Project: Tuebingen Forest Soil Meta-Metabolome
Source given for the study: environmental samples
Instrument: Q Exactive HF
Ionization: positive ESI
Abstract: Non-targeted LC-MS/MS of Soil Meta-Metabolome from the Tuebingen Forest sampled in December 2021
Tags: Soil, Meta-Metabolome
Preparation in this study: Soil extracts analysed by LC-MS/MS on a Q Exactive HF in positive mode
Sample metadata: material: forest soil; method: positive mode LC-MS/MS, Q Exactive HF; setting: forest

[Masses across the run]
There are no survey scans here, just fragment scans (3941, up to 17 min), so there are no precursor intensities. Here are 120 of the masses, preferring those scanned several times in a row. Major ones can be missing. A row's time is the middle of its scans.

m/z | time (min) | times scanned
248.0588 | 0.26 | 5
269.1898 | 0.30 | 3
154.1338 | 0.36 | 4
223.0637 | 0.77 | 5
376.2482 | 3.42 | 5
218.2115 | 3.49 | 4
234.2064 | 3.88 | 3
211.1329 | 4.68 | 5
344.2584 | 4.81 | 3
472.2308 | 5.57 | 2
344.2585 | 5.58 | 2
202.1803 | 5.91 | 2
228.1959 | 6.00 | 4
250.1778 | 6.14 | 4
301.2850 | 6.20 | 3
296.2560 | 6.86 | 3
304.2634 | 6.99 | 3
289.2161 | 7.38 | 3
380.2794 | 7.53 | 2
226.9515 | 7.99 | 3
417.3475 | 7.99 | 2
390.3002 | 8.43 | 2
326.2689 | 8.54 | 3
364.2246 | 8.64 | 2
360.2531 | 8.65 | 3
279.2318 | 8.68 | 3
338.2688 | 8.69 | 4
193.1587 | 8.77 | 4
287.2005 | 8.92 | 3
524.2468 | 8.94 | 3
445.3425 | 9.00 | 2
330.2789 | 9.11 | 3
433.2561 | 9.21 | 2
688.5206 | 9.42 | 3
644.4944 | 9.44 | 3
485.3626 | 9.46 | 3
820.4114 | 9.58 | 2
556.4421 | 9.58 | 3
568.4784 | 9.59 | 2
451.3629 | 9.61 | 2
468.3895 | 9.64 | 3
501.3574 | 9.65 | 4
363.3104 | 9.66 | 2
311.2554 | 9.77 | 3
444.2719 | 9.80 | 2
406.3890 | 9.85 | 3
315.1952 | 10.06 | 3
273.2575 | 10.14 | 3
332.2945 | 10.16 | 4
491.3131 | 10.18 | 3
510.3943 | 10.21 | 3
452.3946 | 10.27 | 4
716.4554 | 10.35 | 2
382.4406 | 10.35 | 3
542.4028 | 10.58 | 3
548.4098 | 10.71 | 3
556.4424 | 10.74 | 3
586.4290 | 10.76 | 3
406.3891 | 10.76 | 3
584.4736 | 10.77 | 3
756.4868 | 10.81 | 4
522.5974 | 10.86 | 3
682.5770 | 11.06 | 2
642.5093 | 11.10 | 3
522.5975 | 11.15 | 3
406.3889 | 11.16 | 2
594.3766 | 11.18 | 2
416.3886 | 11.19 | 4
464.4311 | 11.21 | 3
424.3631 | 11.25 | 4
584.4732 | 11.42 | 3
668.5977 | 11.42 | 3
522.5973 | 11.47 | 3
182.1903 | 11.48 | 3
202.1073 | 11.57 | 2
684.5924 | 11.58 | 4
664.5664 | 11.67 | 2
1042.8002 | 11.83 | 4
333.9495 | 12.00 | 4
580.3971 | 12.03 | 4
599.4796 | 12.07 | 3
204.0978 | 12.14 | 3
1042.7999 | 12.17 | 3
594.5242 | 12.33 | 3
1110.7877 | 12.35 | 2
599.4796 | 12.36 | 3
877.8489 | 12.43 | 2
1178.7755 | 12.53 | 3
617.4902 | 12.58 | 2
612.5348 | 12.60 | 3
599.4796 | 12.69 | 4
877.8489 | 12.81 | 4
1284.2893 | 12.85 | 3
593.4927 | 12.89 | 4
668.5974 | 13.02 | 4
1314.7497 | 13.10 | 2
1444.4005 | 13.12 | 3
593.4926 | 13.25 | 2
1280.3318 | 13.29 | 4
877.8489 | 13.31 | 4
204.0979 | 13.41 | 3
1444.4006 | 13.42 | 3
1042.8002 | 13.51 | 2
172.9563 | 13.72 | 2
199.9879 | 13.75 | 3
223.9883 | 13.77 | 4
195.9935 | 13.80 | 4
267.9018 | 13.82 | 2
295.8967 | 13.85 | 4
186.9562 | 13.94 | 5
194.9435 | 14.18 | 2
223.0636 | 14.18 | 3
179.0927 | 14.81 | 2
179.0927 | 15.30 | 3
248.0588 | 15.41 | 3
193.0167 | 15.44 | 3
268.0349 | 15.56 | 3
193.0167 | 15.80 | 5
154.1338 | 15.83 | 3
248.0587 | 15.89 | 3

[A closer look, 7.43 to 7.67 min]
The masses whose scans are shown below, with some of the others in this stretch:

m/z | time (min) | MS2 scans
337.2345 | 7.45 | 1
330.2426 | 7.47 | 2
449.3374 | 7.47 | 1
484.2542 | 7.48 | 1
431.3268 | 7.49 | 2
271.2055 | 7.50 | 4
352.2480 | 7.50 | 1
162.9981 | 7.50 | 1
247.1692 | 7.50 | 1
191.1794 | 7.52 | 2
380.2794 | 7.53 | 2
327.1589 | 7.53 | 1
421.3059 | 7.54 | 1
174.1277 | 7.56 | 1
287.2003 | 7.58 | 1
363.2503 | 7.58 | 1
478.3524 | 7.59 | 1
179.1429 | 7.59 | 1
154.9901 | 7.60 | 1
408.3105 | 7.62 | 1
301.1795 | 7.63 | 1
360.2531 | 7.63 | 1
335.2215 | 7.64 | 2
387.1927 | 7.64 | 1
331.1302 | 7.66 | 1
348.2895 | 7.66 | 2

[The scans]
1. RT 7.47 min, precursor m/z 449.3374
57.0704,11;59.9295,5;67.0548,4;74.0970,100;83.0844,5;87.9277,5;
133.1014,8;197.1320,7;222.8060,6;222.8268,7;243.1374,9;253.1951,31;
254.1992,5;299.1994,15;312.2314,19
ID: Tentative composition C26H45N2O4+. This ion alone may not settle the call.
Fragment ions:
- m/z 57.0704 C4H9+
- m/z 67.0548 C5H7+
- m/z 74.0970 C4H12N+
- m/z 133.1014 C10H13+
- m/z 197.1320 C15H17+
- m/z 243.1374 C16H19O2+

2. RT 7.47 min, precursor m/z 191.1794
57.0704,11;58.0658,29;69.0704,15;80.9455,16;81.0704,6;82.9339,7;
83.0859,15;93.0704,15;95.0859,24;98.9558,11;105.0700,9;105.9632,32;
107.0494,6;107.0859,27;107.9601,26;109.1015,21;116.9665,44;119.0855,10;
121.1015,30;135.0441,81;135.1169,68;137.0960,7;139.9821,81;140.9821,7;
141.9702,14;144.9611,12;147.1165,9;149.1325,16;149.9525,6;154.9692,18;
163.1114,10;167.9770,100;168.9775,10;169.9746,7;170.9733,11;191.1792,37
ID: Tentative composition C14H23+. Much of the strong signal is not assigned to this ion.

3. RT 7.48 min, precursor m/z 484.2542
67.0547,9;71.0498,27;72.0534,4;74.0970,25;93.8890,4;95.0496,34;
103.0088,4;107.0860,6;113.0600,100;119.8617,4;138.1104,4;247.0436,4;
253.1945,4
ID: Formula candidates: C24H38NO9+ 0.60. If C24H38NO9+: fragments: 253.1945 C19H25+, 113.0600 C6H9O2+, 107.0860 C8H11+, 95.0496 C6H7O+, 71.0498 C4H7O+, 67.0547 C5H7+. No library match.

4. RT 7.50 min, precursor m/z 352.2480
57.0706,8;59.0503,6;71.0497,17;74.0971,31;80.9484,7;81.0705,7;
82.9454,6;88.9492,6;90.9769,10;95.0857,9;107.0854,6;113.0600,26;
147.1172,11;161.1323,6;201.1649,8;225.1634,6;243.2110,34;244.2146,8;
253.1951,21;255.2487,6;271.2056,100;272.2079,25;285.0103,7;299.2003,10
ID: The ion is C20H34NO4+.
Fragment ions:
- m/z 57.0706 C4H9+
- m/z 71.0497 C4H7O+
- m/z 81.0705 C6H9+
- m/z 95.0857 C7H11+
- m/z 107.0854 C8H11+
- m/z 113.0600 C6H9O2+
- m/z 147.1172 C11H15+
- m/z 161.1323 C12H17+
- m/z 201.1649 C15H21+
- m/z 225.1634 C17H21+
- m/z 243.2110 C18H27+
- m/z 253.1951 C19H25+
- m/z 271.2056 C19H27O+
- m/z 299.2003 C20H27O2+ loss of 2 H2O + NH3

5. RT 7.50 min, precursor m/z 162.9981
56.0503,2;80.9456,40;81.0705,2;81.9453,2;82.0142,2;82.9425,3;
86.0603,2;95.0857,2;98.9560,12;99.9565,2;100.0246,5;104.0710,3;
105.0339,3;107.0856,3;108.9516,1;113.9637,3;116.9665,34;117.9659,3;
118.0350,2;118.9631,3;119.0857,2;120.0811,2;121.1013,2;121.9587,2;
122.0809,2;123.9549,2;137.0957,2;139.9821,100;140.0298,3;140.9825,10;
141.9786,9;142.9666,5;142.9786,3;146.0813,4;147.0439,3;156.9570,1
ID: Likely inorganic or metal-containing ion.

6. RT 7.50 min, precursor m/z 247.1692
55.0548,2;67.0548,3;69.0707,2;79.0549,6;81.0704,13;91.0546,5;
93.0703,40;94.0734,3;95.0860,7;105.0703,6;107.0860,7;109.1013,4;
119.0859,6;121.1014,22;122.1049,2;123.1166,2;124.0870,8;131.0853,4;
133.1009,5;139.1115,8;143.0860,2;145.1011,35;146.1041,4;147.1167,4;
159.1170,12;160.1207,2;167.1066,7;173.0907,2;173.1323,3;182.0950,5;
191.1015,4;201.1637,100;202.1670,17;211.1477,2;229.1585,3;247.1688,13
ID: C16H23O2+; most likely C16H22O2 as [M+H]+. No structure assigned.
Fragment ions:
- m/z 79.0549 C6H7+
- m/z 81.0704 C6H9+
- m/z 91.0546 C7H7+
- m/z 93.0703 C7H9+
- m/z 95.0860 C7H11+
- m/z 105.0703 C8H9+
- m/z 107.0860 C8H11+
- m/z 119.0859 C9H11+
- m/z 121.1014 C9H13+
- m/z 131.0853 C10H11+
- m/z 133.1009 C10H13+
- m/z 139.1115 C9H15O+
- m/z 145.1011 C11H13+
- m/z 159.1170 C12H15+ loss of C4H8O2
- m/z 167.1066 C10H15O2+ loss of C6H8
- m/z 201.1637 C15H21+ loss of CH2O2
- m/z 247.1688 C16H23O2+ precursor

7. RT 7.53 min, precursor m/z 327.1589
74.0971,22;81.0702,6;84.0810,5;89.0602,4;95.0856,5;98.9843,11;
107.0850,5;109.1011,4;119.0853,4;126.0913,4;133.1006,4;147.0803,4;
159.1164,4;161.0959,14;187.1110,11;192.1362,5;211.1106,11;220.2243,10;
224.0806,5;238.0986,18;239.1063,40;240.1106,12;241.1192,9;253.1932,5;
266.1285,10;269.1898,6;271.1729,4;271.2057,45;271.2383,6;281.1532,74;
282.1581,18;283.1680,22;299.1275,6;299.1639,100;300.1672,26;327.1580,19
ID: The ion is C20H23O4+. A better scan would help confirm this.
Fragment ions:
- m/z 81.0702 C6H9+
- m/z 95.0856 C7H11+
- m/z 107.0850 C8H11+
- m/z 109.1011 C8H13+
- m/z 133.1006 C10H13+
- m/z 147.0803 C10H11O+
- m/z 161.0959 C11H13O+
- m/z 187.1110 C13H15O+
- m/z 238.0986 C16H14O2+•
- m/z 239.1063 C16H15O2+ loss of C4H8O2
- m/z 281.1532 C19H21O2+ loss of CH2O2
- m/z 299.1275 C18H19O4+ loss of C2H4
- m/z 299.1639 C19H23O3+ loss of CO
- m/z 327.1580 C20H23O4+ precursor

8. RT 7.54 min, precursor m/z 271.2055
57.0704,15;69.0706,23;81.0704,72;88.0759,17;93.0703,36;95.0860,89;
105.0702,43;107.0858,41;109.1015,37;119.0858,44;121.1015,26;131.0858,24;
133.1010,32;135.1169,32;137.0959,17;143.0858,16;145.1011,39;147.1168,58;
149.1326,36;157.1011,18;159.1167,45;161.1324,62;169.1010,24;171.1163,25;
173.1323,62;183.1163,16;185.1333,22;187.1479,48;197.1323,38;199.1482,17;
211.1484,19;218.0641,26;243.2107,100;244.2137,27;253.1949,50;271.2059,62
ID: The ion is C19H27O+. Class: Steroids and steroid derivatives.
Fragment ions:
- m/z 57.0704 C4H9+
- m/z 69.0706 C5H9+
- m/z 81.0704 C6H9+
- m/z 93.0703 C7H9+
- m/z 95.0860 C7H11+
- m/z 105.0702 C8H9+
- m/z 107.0858 C8H11+
- m/z 109.1015 C8H13+
- m/z 119.0858 C9H11+
- m/z 121.1015 C9H13+
- m/z 131.0858 C10H11+
- m/z 133.1010 C10H13+
- m/z 135.1169 C10H15+
- m/z 137.0959 C9H13O+
- m/z 143.0858 C11H11+
- m/z 145.1011 C11H13+
- m/z 147.1168 C11H15+
- m/z 149.1326 C11H17+
- m/z 157.1011 C12H13+
- m/z 159.1167 C12H15+
- m/z 161.1324 C12H17+
- m/z 169.1010 C13H13+
- m/z 171.1163 C13H15+
- m/z 173.1323 C13H17+ loss of C6H10O
- m/z 183.1163 C14H15+ loss of C5H12O
- m/z 185.1333 C14H17+ loss of C5H10O
- m/z 187.1479 C14H19+ loss of C5H8O
- m/z 197.1323 C15H17+ loss of C4H10O
- m/z 199.1482 C15H19+ loss of C4H8O
- m/z 211.1484 C16H19+ loss of C3H8O
- m/z 243.2107 C18H27+ loss of CO
- m/z 253.1949 C19H25+ loss of H2O
- m/z 271.2059 C19H27O+ precursor

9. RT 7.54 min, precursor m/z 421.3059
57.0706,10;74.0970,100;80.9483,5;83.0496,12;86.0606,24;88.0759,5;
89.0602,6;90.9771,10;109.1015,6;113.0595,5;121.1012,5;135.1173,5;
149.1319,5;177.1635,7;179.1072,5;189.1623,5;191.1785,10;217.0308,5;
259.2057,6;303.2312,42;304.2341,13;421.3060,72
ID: The ion is C24H41N2O4+. This ion alone may not settle the call.
Fragment ions:
- m/z 57.0706 C4H9+
- m/z 74.0970 C4H12N+
- m/z 83.0496 C5H7O+
- m/z 86.0606 C4H8NO+
- m/z 88.0759 C4H10NO+
- m/z 109.1015 C8H13+
- m/z 113.0595 C6H9O2+
- m/z 121.1012 C9H13+
- m/z 135.1173 C10H15+
- m/z 149.1319 C11H17+
- m/z 177.1635 C13H21+
- m/z 179.1072 C11H15O2+
- m/z 259.2057 C18H27O+
- m/z 303.2312 C20H31O2+
- m/z 421.3060 C24H41N2O4+ precursor

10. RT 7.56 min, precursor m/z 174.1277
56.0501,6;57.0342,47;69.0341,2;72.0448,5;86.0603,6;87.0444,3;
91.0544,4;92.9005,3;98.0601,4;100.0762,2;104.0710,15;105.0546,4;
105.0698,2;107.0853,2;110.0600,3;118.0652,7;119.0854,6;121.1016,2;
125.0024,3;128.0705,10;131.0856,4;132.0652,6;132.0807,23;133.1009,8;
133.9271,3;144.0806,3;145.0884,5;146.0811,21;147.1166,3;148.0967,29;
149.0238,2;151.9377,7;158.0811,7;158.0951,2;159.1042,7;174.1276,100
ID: Tentative composition C12H16N+.

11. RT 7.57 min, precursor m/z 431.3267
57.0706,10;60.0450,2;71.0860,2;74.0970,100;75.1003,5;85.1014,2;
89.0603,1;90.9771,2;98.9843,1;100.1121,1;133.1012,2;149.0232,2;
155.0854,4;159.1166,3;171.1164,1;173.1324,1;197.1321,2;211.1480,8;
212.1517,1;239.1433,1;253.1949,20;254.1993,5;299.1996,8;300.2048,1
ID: Tentative composition C26H43N2O3+.
Fragment ions:
- m/z 57.0706 C4H9+
- m/z 74.0970 C4H12N+
- m/z 211.1480 C16H19+
- m/z 253.1949 C19H25+

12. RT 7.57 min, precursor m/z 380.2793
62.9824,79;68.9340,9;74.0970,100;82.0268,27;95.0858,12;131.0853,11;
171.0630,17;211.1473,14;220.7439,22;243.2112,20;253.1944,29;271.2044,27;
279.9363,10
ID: Tentative composition C22H38NO4+.

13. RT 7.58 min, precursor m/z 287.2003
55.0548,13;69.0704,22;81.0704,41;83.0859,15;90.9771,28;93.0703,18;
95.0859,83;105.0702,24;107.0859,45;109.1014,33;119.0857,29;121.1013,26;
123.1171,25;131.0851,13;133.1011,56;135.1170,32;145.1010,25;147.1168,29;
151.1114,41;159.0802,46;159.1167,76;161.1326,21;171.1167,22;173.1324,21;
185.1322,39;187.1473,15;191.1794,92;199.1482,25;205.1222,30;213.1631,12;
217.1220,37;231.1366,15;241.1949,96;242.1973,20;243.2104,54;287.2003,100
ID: The ion is C19H27O2+.
Fragment ions:
- m/z 55.0548 C4H7+
- m/z 69.0704 C5H9+
- m/z 81.0704 C6H9+
- m/z 83.0859 C6H11+
- m/z 93.0703 C7H9+
- m/z 95.0859 C7H11+
- m/z 105.0702 C8H9+
- m/z 107.0859 C8H11+
- m/z 109.1014 C8H13+
- m/z 119.0857 C9H11+
- m/z 121.1013 C9H13+
- m/z 123.1171 C9H15+
- m/z 131.0851 C10H11+
- m/z 133.1011 C10H13+
- m/z 135.1170 C10H15+
- m/z 145.1010 C11H13+
- m/z 147.1168 C11H15+
- m/z 151.1114 C10H15O+
- m/z 159.0802 C11H11O+
- m/z 159.1167 C12H15+
- m/z 161.1326 C12H17+
- m/z 171.1167 C13H15+
- m/z 173.1324 C13H17+
- m/z 185.1322 C14H17+
- m/z 191.1794 C14H23+ loss of C5H4O2
- m/z 199.1482 C15H19+ loss of C4H8O2
- m/z 205.1222 C13H17O2+ loss of C6H10
- m/z 213.1631 C16H21+ loss of C3H6O2
- m/z 217.1220 C14H17O2+ loss of C5H10
- m/z 241.1949 C18H25+ loss of CH2O2
- m/z 243.2104 C18H27+ loss of CO2
- m/z 287.2003 C19H27O2+ precursor

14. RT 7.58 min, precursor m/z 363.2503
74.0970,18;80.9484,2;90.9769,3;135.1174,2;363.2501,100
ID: The ion is C20H36NaO4+. A better scan would help confirm this.

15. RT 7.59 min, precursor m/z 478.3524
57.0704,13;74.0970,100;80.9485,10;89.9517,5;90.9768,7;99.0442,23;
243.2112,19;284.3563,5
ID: Small ions: 99.0442 C5H7O2+, 57.0704 C4H9+. No confident formula. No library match.

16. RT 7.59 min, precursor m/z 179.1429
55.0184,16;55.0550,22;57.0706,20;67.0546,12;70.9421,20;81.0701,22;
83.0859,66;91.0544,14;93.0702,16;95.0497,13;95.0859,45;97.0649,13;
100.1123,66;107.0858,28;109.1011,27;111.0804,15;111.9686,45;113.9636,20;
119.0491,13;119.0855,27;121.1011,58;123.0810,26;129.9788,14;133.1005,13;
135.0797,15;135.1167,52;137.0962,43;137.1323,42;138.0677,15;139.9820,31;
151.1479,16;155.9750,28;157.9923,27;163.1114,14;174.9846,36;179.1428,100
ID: Mass differences fit CO to 151.1479, C2H2O to 137.1323, C3H6 to 137.0962, C4H8 to 123.0810. Small ions: 151.1479 C11H19+, 137.1323 C10H17+, 137.0962 C9H13O+, 135.1167 C10H15+, 123.0810 C8H11O+, 121.1011 C9H13+, 119.0855 C9H11+, 111.0804 C7H11O+, 109.1011 C8H13+, 107.0858 C8H11+, 97.0649 C6H9O+, 95.0859 C7H11+, 95.0497 C6H7O+, 93.0702 C7H9+, 91.0544 C7H7+, 83.0859 C6H11+, 81.0701 C6H9+, 67.0546 C5H7+, 55.0184 C3H3O+. No confident formula. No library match.

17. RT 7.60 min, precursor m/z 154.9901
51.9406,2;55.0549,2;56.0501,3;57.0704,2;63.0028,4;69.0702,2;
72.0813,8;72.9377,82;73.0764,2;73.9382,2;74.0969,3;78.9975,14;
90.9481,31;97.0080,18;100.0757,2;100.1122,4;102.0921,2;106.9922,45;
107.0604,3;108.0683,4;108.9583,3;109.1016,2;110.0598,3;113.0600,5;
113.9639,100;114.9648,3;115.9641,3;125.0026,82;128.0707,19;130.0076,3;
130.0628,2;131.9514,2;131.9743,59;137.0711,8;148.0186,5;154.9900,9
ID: Likely iron adduct ion: FeC4H7N2O+.

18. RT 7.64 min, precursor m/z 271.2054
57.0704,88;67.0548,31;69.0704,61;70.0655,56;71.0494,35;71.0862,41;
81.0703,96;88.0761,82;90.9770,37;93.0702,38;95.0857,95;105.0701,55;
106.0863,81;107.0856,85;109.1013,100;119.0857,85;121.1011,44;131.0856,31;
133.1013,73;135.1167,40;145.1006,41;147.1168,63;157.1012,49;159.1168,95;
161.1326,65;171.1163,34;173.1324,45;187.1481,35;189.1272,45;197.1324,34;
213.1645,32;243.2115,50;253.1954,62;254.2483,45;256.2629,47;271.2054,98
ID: Mass differences fit H2O to 253.1954, CO to 243.2115. Small ions: 173.1324 C13H17+, 161.1326 C12H17+, 159.1168 C12H15+, 157.1012 C12H13+, 147.1168 C11H15+, 135.1167 C10H15+, 133.1013 C10H13+, 131.0856 C10H11+, 121.1011 C9H13+, 119.0857 C9H11+, 109.1013 C8H13+, 107.0856 C8H11+, 105.0701 C8H9+, 95.0857 C7H11+, 93.0702 C7H9+, 81.0703 C6H9+, 71.0494 C4H7O+, 70.0655 C4H8N+. No confident formula. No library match.

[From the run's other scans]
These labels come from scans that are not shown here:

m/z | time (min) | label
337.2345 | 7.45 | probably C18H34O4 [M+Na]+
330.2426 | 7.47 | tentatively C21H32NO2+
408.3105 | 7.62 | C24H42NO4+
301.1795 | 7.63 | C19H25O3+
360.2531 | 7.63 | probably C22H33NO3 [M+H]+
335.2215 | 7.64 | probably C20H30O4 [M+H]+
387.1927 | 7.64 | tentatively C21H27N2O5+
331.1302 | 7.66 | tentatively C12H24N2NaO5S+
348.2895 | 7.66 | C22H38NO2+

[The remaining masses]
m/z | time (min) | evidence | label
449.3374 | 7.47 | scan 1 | tentatively C26H45N2O4+
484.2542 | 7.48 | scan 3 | unknown
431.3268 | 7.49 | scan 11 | tentatively C26H43N2O3+
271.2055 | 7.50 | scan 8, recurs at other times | C19H27O+ (perhaps background, or a peak's tail)
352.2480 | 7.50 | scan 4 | C20H34NO4+
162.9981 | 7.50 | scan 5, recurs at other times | probably an inorganic or metal-containing ion (perhaps background, or a peak's tail)
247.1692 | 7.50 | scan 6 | probably C16H22O2 [M+H]+
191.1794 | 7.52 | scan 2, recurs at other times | tentatively C14H23+ (the spectrum may be mixed) (perhaps background, or a peak's tail)
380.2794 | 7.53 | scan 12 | tentatively C22H38NO4+
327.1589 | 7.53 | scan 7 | probably C20H23O4+
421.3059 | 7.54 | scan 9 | probably C24H41N2O4+
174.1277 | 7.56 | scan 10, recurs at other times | tentatively C12H16N+ (perhaps background, or a peak's tail)
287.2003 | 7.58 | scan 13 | C19H27O2+
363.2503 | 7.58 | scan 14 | probably C20H36NaO4+
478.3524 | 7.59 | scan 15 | unknown
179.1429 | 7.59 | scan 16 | unknown
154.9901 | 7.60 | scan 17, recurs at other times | probably an iron adduct ion (perhaps background, or a peak's tail)